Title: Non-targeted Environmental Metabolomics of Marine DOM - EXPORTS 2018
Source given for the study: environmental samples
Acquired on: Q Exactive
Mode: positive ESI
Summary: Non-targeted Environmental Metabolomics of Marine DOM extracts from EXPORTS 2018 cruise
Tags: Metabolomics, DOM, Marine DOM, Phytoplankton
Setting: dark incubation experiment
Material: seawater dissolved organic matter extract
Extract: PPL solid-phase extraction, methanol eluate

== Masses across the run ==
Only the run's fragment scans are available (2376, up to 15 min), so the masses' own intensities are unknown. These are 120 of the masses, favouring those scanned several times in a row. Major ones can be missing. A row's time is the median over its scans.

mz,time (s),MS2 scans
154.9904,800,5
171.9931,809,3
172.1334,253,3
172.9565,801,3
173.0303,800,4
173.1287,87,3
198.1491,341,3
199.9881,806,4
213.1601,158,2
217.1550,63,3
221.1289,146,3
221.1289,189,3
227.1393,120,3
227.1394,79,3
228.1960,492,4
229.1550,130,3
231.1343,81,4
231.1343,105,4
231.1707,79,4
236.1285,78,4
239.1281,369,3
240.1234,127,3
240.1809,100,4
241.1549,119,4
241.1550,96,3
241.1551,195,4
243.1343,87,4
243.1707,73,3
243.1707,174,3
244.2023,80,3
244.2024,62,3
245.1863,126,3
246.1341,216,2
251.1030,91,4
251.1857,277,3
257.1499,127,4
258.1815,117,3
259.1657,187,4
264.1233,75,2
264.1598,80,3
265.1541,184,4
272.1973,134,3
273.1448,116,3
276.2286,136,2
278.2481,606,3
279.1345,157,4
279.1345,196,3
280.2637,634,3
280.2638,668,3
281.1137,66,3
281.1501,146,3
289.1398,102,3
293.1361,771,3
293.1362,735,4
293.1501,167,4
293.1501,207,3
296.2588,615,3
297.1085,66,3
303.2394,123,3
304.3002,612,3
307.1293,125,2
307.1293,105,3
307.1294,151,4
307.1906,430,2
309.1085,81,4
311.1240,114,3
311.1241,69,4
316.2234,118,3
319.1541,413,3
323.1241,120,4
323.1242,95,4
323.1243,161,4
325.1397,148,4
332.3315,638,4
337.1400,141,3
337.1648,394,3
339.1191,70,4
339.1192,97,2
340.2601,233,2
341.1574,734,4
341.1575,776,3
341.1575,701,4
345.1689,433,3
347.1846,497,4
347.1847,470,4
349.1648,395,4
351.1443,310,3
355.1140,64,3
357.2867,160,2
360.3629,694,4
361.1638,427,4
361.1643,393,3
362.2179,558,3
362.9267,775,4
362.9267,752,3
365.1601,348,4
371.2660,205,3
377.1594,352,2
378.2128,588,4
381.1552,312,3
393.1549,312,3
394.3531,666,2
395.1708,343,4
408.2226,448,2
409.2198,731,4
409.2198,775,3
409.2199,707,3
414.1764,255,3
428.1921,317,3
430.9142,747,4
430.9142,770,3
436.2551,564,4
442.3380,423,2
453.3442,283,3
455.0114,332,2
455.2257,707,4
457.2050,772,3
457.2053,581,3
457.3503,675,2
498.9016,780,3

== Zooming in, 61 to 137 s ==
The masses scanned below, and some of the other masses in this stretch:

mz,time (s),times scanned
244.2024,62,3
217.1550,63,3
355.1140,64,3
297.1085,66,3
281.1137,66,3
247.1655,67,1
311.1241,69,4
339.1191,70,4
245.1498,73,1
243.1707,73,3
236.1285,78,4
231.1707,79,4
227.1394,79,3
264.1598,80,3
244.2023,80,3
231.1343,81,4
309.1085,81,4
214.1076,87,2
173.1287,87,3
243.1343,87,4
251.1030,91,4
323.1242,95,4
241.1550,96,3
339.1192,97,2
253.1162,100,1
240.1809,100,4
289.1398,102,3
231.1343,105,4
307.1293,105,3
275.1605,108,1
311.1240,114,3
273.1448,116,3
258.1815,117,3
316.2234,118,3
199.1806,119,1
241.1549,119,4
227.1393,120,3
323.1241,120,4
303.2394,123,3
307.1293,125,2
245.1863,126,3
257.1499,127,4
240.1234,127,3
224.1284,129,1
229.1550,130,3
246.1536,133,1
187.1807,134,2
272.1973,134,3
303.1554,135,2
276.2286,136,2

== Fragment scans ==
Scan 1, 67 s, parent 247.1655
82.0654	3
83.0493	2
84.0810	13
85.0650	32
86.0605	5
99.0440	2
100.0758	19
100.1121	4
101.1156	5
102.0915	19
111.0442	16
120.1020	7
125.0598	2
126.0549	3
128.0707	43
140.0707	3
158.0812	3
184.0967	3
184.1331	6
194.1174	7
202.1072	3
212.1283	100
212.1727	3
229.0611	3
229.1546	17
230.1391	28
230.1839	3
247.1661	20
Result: Composition C11H23N2O4+; not identified further.
Assigned peaks:
84.0810 C5H10N+ (C6H13NO4 lost)
85.0650 C5H9O+ (C6H14N2O3 lost)
86.0605 C4H8NO+ (C7H15NO3 lost)
100.0758 C5H10NO+ (C6H13NO3 lost)
102.0915 C5H12NO+ (C6H11NO3 lost)
111.0442 C6H7O2+
120.1020 C5H14NO2+ (C6H9NO2 lost)
128.0707 C6H10NO2+ (C5H13NO2 lost)
184.1331 C10H18NO2+ (CH5NO2 lost)
194.1174 C11H16NO2+ (2 H2O + NH3 lost)
212.1283 C11H18NO3+ (H2O + NH3 lost)
229.1546 C11H21N2O3+ (H2O lost)
230.1391 C11H20NO4+ (NH3 lost)
247.1661 C11H23N2O4+ (precursor)

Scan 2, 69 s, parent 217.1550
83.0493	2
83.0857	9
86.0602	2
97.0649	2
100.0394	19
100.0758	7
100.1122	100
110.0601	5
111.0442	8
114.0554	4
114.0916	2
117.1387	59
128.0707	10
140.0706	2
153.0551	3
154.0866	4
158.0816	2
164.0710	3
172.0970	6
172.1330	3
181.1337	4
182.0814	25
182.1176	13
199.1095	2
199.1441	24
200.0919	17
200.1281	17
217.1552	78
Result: Ion C10H21N2O3+, likely [M+H]+ of C10H20N2O3; structure open. Class: Fatty Acyls.
Assigned peaks:
83.0857 C6H11+ (C4H10N2O3 lost)
100.0394 C4H6NO2+ (C6H15NO lost)
100.0758 C5H10NO+ (C5H11NO2 lost)
100.1122 C6H14N+ (C4H7NO3 lost)
110.0601 C6H8NO+
111.0442 C6H7O2+
117.1387 C6H17N2+ (C4H4O3 lost)
128.0707 C6H10NO2+ (C4H11NO lost)
172.0970 C8H14NO3+ (C2H7N lost)
182.1176 C10H16NO2+ (H2O + NH3 lost)
199.1441 C10H19N2O2+ (H2O lost)
200.1281 C10H18NO3+ (NH3 lost)
217.1552 C10H21N2O3+ (precursor)
Chance of each structure for C10H20N2O3 [M+H]+:
4-(6-aminohexylamino)-4-oxobutanoic acid, NCCCCCCNC(=O)CCC(=O)O (in silico) (0.17)
not listed (0.83)

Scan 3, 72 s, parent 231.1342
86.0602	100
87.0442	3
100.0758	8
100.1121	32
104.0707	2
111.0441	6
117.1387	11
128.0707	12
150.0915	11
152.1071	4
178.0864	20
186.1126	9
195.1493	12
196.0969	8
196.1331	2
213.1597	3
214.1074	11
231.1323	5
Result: Ion C10H19N2O4+, likely [M+H]+ of C10H18N2O4; structure open. Class: Carboxylic acids and derivatives.
Assigned peaks:
86.0602 C4H8NO+ (C6H11NO3 lost)
100.0758 C5H10NO+ (C5H9NO3 lost)
100.1121 C6H14N+ (C4H5NO4 lost)
111.0441 C6H7O2+ (C4H12N2O2 lost)
117.1387 C6H17N2+ (C4H2O4 lost)
128.0707 C6H10NO2+ (C4H9NO2 lost)
150.0915 C9H12NO+
178.0864 C10H12NO2+ (2 H2O + NH3 lost)
186.1126 C9H16NO3+ (CH3NO lost)
196.0969 C10H14NO3+ (H2O + NH3 lost)
214.1074 C10H16NO4+ (NH3 lost)
231.1323 C10H19N2O4+ (precursor)

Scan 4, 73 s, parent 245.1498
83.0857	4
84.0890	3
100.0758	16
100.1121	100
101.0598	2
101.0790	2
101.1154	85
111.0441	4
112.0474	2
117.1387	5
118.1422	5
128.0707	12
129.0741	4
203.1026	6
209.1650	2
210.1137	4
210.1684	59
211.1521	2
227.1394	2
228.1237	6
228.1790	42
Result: Composition C11H21N2O4+; not identified further.

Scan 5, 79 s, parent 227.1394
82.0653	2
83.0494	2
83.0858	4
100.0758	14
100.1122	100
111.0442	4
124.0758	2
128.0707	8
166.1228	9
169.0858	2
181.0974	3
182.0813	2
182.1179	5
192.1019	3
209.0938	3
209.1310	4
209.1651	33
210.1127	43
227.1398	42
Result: Ion C11H19N2O3+, likely [M+H]+ of C11H18N2O3; structure open.
Assigned peaks:
100.0758 C5H10NO+ (C6H9NO2 lost)
100.1122 C6H14N+ (C5H5NO3 lost)
128.0707 C6H10NO2+ (C5H9NO lost)
166.1228 C10H16NO+ (CH3NO2 lost)
182.1179 C10H16NO2+ (CH3NO lost)
210.1127 C11H16NO3+ (NH3 lost)
227.1398 C11H19N2O3+ (precursor)

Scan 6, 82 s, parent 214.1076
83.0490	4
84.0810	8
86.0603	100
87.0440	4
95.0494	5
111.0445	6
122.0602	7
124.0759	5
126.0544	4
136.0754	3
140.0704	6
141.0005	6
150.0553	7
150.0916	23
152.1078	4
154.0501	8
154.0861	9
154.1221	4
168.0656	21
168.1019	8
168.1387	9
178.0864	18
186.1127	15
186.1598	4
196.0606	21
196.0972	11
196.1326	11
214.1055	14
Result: Composition C10H16NO4+; not identified further. Class: Carboxylic acids and derivatives.
Assigned peaks:
84.0810 C5H10N+ (C5H6O4 lost)
86.0603 C4H8NO+ (C6H8O3 lost)
95.0494 C6H7O+ (C4H9NO3 lost)
111.0445 C6H7O2+ (C4H9NO2 lost)
122.0602 C7H8NO+ (C3H8O3 lost)
124.0759 C7H10NO+ (C3H6O3 lost)
140.0704 C7H10NO2+ (C3H6O2 lost)
150.0553 C8H8NO2+
150.0916 C9H12NO+ (CH2O2 + H2O lost)
152.1078 C9H14NO+ (CH2O3 lost)
154.0501 C7H8NO3+ (C3H8O lost)
154.0861 C8H12NO2+ (C2H4O2 lost)
168.0656 C8H10NO3+ (C2H6O lost)
168.1019 C9H14NO2+ (CH2O2 lost)
178.0864 C10H12NO2+ (2 H2O lost)
186.1127 C9H16NO3+ (CO lost)
196.0972 C10H14NO3+ (H2O lost)
214.1055 C10H16NO4+ (precursor)

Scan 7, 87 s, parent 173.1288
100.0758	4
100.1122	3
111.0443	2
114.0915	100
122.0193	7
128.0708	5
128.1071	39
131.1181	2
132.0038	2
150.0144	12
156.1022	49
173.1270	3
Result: Ion C8H17N2O2+, likely [M+H]+ of C8H16N2O2; structure open.
Assigned peaks:
114.0915 C6H12NO+ (C2H5NO lost)
128.0708 C6H10NO2+ (C2H7N lost)
128.1071 C7H14NO+ (CH3NO lost)
156.1022 C8H14NO2+ (NH3 lost)
173.1270 C8H17N2O2+ (precursor)

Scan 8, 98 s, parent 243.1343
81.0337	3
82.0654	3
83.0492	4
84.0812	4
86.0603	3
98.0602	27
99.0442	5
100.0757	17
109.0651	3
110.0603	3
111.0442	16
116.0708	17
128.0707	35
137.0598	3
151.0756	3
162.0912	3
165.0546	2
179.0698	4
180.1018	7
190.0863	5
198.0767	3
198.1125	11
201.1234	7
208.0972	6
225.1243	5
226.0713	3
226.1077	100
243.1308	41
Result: Composition C11H19N2O4+; not identified further.
Assigned peaks:
84.0812 C5H10N+ (C6H9NO4 lost)
98.0602 C5H8NO+ (C6H11NO3 lost)
99.0442 C5H7O2+ (C6H12N2O2 lost)
100.0757 C5H10NO+ (C6H9NO3 lost)
111.0442 C6H7O2+ (C5H12N2O2 lost)
116.0708 C5H10NO2+ (C6H9NO2 lost)
128.0707 C6H10NO2+ (C5H9NO2 lost)
179.0698 C10H11O3+
180.1018 C10H14NO2+ (CH5NO2 lost)
190.0863 C11H12NO2+ (2 H2O + NH3 lost)
198.1125 C10H16NO3+ (CH3NO lost)
201.1234 C9H17N2O3+ (C2H2O lost)
208.0972 C11H14NO3+ (H2O + NH3 lost)
225.1243 C11H17N2O3+ (H2O lost)
226.1077 C11H16NO4+ (NH3 lost)

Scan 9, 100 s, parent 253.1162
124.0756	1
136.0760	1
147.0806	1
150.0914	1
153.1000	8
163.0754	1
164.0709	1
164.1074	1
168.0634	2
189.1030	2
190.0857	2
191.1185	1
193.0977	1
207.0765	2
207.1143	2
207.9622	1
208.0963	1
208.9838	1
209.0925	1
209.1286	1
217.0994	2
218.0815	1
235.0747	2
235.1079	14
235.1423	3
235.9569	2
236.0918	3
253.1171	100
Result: Composition C10H18N2NaO4+; not identified further. Another ion of the same compound would help confirm this.

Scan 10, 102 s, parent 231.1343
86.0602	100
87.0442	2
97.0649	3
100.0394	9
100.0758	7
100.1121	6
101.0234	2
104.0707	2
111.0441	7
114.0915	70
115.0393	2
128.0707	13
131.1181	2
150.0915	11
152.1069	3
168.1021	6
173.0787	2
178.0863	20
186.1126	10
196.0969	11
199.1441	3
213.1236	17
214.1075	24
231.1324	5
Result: Ion C10H19N2O4+, likely [M+H]+ of C10H18N2O4; structure open. This scan alone may not settle the call.
Assigned peaks:
86.0602 C4H8NO+ (C6H11NO3 lost)
100.0394 C4H6NO2+ (C6H13NO2 lost)
100.0758 C5H10NO+ (C5H9NO3 lost)
100.1121 C6H14N+ (C4H5NO4 lost)
111.0441 C6H7O2+ (C4H12N2O2 lost)
114.0915 C6H12NO+ (C4H7NO3 lost)
128.0707 C6H10NO2+ (C4H9NO2 lost)
150.0915 C9H12NO+
168.1021 C9H14NO2+ (CH5NO2 lost)
178.0863 C10H12NO2+ (2 H2O + NH3 lost)
186.1126 C9H16NO3+ (CH3NO lost)
196.0969 C10H14NO3+ (H2O + NH3 lost)
213.1236 C10H17N2O3+ (H2O lost)
214.1075 C10H16NO4+ (NH3 lost)
231.1324 C10H19N2O4+ (precursor)

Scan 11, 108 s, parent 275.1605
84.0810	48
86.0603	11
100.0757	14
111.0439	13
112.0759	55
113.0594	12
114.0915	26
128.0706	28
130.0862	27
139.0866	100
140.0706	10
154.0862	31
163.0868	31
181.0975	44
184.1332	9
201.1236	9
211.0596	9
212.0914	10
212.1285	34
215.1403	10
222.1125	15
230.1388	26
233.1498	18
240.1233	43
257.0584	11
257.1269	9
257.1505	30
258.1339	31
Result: Best ion formula, uncertain: C12H23N2O5+. Another ion of the same compound would help confirm this.
Assigned peaks:
84.0810 C5H10N+ (C7H13NO5 lost)
86.0603 C4H8NO+ (C8H15NO4 lost)
100.0757 C5H10NO+ (C7H13NO4 lost)
111.0439 C6H7O2+ (C6H16N2O3 lost)
112.0759 C6H10NO+ (C6H13NO4 lost)
113.0594 C6H9O2+ (C6H14N2O3 lost)
114.0915 C6H12NO+ (C6H11NO4 lost)
128.0706 C6H10NO2+ (C6H13NO3 lost)
130.0862 C6H12NO2+ (C6H11NO3 lost)
139.0866 C7H11N2O+ (C5H12O4 lost)
140.0706 C7H10NO2+ (C5H13NO3 lost)
154.0862 C8H12NO2+ (C4H11NO3 lost)
163.0868 C9H11N2O+
181.0975 C9H13N2O2+
184.1332 C10H18NO2+ (C2H5NO3 lost)
201.1236 C9H17N2O3+ (C3H6O2 lost)
212.0914 C10H14NO4+
212.1285 C11H18NO3+ (CH5NO2 lost)
222.1125 C12H16NO3+ (2 H2O + NH3 lost)
230.1388 C11H20NO4+ (CH3NO lost)
233.1498 C10H21N2O4+ (C2H2O lost)
240.1233 C12H18NO4+ (H2O + NH3 lost)
257.1505 C12H21N2O4+ (H2O lost)
258.1339 C12H20NO5+ (NH3 lost)

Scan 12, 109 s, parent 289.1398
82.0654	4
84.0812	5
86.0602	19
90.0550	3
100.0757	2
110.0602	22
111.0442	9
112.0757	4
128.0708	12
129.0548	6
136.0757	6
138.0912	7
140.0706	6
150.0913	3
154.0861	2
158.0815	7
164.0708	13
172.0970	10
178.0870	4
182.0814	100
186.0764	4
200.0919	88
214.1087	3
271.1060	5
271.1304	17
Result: Ion C12H21N2O6+, likely [M+H]+ of C12H20N2O6; structure open. Class: Carboxylic acids and derivatives.
Assigned peaks:
82.0654 C5H8N+
84.0812 C5H10N+
86.0602 C4H8NO+
110.0602 C6H8NO+ (C6H13NO5 lost)
111.0442 C6H7O2+ (C6H14N2O4 lost)
128.0708 C6H10NO2+ (C6H11NO4 lost)
129.0548 C6H9O3+ (C6H12N2O3 lost)
136.0757 C8H10NO+ (C4H11NO5 lost)
138.0912 C8H12NO+ (C4H9NO5 lost)
140.0706 C7H10NO2+ (C5H11NO4 lost)
158.0815 C7H12NO3+ (C5H9NO3 lost)
164.0708 C9H10NO2+
172.0970 C8H14NO3+ (C4H7NO3 lost)
182.0814 C9H12NO3+ (C3H9NO3 lost)
200.0919 C9H14NO4+ (C3H7NO2 lost)
Chance of each structure for C12H20N2O6 [M+H]+:
CC(NC(=O)CCCCC(=O)NC(C)C(=O)O)C(=O)O (0.35)
not listed (0.65)

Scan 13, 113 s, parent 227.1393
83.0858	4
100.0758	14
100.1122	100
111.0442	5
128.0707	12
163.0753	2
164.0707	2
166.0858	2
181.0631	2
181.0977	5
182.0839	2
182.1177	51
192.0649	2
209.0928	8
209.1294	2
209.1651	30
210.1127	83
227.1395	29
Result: Ion C11H19N2O3+, likely [M+H]+ of C11H18N2O3; structure open.
Assigned peaks:
100.0758 C5H10NO+ (C6H9NO2 lost)
100.1122 C6H14N+ (C5H5NO3 lost)
111.0442 C6H7O2+ (C5H12N2O lost)
128.0707 C6H10NO2+ (C5H9NO lost)
181.0977 C9H13N2O2+ (C2H6O lost)
182.1177 C10H16NO2+ (CH3NO lost)
210.1127 C11H16NO3+ (NH3 lost)
227.1395 C11H19N2O3+ (precursor)

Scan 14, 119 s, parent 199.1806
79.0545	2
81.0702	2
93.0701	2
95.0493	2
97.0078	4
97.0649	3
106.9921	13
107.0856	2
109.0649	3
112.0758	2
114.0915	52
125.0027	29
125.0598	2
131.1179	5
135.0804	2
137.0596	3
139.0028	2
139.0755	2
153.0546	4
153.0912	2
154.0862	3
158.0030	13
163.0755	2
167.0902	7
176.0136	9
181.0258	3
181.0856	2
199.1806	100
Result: Best ion formula, uncertain: C11H23N2O+.

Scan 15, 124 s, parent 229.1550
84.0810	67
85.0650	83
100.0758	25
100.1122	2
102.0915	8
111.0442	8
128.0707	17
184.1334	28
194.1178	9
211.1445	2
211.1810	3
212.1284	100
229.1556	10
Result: Composition C11H21N2O3+; not identified further.
Assigned peaks:
84.0810 C5H10N+ (C6H11NO3 lost)
85.0650 C5H9O+ (C6H12N2O2 lost)
100.0758 C5H10NO+ (C6H11NO2 lost)
102.0915 C5H12NO+ (C6H9NO2 lost)
111.0442 C6H7O2+ (C5H14N2O lost)
128.0707 C6H10NO2+ (C5H11NO lost)
184.1334 C10H18NO2+ (CH3NO lost)
194.1178 C11H16NO2+ (H2O + NH3 lost)
212.1284 C11H18NO3+ (NH3 lost)
229.1556 C11H21N2O3+ (precursor)

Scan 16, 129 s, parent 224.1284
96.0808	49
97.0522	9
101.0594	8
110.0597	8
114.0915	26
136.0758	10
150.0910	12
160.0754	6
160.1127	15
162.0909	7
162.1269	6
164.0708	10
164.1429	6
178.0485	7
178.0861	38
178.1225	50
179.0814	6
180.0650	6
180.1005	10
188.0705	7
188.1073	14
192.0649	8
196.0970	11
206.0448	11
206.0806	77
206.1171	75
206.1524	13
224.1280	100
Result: Composition C12H18NO3+; not identified further.
Assigned peaks:
96.0808 C6H10N+ (C6H8O3 lost)
101.0594 C5H9O2+ (C7H9NO lost)
110.0597 C6H8NO+ (C6H10O2 lost)
114.0915 C6H12NO+ (C6H6O2 lost)
136.0758 C8H10NO+ (C4H8O2 lost)
150.0910 C9H12NO+ (C3H6O2 lost)
160.0754 C10H10NO+
160.1127 C11H14N+ (CH2O2 + H2O lost)
162.0909 C10H12NO+ (C2H6O2 lost)
162.1269 C11H16N+ (CH2O3 lost)
164.0708 C9H10NO2+ (C3H8O lost)
178.0861 C10H12NO2+ (C2H6O lost)
178.1225 C11H16NO+ (CH2O2 lost)
180.0650 C9H10NO3+ (C3H8 lost)
188.1073 C12H14NO+ (2 H2O lost)
196.0970 C10H14NO3+ (C2H4 lost)
206.1171 C12H16NO2+ (H2O lost)
224.1280 C12H18NO3+ (precursor)

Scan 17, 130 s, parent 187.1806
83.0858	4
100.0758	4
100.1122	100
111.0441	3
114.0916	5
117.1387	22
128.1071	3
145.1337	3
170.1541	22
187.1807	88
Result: Ion C10H23N2O+, likely [M+H]+ of C10H22N2O; structure open.
Assigned peaks:
100.1122 C6H14N+ (C4H9NO lost)
114.0916 C6H12NO+ (C4H11N lost)
117.1387 C6H17N2+ (C4H6O lost)
170.1541 C10H20NO+ (NH3 lost)
187.1807 C10H23N2O+ (precursor)
Chance of each structure for C10H22N2O [M+H]+:
N-(6-aminohexyl)butanamide, CCCC(=O)NCCCCCCN (in silico) (0.17)
not listed (0.83)

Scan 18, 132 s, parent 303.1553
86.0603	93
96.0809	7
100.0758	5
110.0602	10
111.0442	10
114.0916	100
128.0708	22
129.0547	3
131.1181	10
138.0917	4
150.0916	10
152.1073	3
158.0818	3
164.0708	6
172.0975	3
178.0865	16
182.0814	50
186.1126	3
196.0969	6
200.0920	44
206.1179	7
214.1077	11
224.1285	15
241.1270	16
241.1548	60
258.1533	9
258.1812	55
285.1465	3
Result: Ion C13H23N2O6+, likely [M+H]+ of C13H22N2O6; structure open. Class: Carboxylic acids and derivatives.
Assigned peaks:
86.0603 C4H8NO+
96.0809 C6H10N+
100.0758 C5H10NO+
110.0602 C6H8NO+ (C7H15NO5 lost)
111.0442 C6H7O2+ (C7H16N2O4 lost)
114.0916 C6H12NO+ (C7H11NO5 lost)
128.0708 C6H10NO2+ (C7H13NO4 lost)
131.1181 C6H15N2O+ (C7H8O5 lost)
150.0916 C9H12NO+ (C4H11NO5 lost)
164.0708 C9H10NO2+
178.0865 C10H12NO2+
182.0814 C9H12NO3+ (C4H11NO3 lost)
196.0969 C10H14NO3+ (C3H9NO3 lost)
200.0920 C9H14NO4+ (C4H9NO2 lost)
206.1179 C12H16NO2+
214.1077 C10H16NO4+ (C3H7NO2 lost)
224.1285 C12H18NO3+ (CH5NO3 lost)
241.1548 C12H21N2O3+ (CH2O3 lost)
Chance of each structure for C13H22N2O6 [M+H]+:
CC(NC(=O)CCCCC(=O)NCCCC(=O)O)C(=O)O (in silico) (0.16)
not listed (0.84)

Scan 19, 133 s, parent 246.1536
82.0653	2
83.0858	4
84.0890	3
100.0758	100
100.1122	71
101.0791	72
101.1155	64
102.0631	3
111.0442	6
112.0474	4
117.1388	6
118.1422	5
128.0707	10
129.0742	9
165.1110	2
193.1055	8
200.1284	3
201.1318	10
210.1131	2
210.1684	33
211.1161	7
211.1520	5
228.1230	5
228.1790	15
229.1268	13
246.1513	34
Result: Best ion formula, uncertain: C11H21N2O4+. The selected precursor is its M+1 isotope peak.

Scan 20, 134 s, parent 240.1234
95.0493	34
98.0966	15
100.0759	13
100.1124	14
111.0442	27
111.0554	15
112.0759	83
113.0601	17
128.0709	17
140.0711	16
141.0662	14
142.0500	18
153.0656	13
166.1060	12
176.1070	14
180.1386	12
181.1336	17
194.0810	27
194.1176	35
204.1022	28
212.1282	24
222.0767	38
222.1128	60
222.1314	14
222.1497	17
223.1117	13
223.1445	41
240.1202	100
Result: Composition C12H18NO4+; not identified further.
Assigned peaks:
95.0493 C6H7O+ (C6H11NO3 lost)
98.0966 C6H12N+ (C6H6O4 lost)
100.0759 C5H10NO+ (C7H8O3 lost)
100.1124 C6H14N+ (C6H4O4 lost)
111.0442 C6H7O2+ (C6H11NO2 lost)
112.0759 C6H10NO+ (C6H8O3 lost)
113.0601 C6H9O2+ (C6H9NO2 lost)
128.0709 C6H10NO2+ (C6H8O2 lost)
140.0711 C7H10NO2+ (C5H8O2 lost)
142.0500 C6H8NO3+ (C6H10O lost)
176.1070 C11H14NO+ (CH2O2 + H2O lost)
194.0810 C10H12NO3+ (C2H6O lost)
194.1176 C11H16NO2+ (CH2O2 lost)
204.1022 C12H14NO2+ (2 H2O lost)
212.1282 C11H18NO3+ (CO lost)
222.1128 C12H16NO3+ (H2O lost)

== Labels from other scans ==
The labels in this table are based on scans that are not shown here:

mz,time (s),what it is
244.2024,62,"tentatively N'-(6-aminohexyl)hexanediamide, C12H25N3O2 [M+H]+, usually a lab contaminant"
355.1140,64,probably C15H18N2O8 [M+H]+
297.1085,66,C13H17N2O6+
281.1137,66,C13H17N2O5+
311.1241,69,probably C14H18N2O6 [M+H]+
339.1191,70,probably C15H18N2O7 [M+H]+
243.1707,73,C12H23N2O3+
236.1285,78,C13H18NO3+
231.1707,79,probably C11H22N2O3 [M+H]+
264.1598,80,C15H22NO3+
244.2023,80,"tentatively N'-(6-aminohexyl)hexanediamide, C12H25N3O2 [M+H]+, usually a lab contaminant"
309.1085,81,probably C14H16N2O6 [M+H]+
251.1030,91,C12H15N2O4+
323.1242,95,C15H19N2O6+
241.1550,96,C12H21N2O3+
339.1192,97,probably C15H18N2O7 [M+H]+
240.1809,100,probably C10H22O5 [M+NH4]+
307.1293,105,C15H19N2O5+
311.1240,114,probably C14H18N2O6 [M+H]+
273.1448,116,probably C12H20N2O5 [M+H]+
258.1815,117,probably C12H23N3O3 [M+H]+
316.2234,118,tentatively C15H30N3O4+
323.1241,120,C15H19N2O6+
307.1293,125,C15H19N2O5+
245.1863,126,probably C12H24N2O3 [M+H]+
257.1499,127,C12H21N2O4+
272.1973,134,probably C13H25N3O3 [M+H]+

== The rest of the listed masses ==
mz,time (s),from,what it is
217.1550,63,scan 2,probably C10H20N2O3 [M+H]+
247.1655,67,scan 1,C11H23N2O4+
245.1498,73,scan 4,probably C11H21N2O4+
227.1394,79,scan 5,probably C11H18N2O3 [M+H]+
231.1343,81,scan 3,probably C10H18N2O4 [M+H]+
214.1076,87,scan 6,C10H16NO4+
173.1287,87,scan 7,probably C8H16N2O2 [M+H]+
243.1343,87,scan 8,C11H19N2O4+
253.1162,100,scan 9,probably C10H18N2NaO4+
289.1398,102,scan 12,probably C12H20N2O6 [M+H]+
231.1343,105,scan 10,probably C10H18N2O4 [M+H]+
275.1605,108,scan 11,tentatively C12H23N2O5+
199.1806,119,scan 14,tentatively C11H23N2O+
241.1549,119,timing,probably [M+H-NH3]+ of the molecule that gives 258.1815 (C12H23N3O3)
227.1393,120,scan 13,probably C11H18N2O3 [M+H]+
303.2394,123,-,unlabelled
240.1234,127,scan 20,C12H18NO4+
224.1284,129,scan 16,C12H18NO3+
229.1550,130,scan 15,C11H21N2O3+
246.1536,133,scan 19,perhaps an isotope peak of C11H21N2O4+
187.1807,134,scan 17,probably C10H22N2O [M+H]+
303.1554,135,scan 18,probably C13H22N2O6 [M+H]+
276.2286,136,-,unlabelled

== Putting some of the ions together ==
- At 117 s, 2 masses probably come from one molecule, C12H23N3O3: 258.1815 [M+H]+ and 241.1549 [M+H-NH3]+.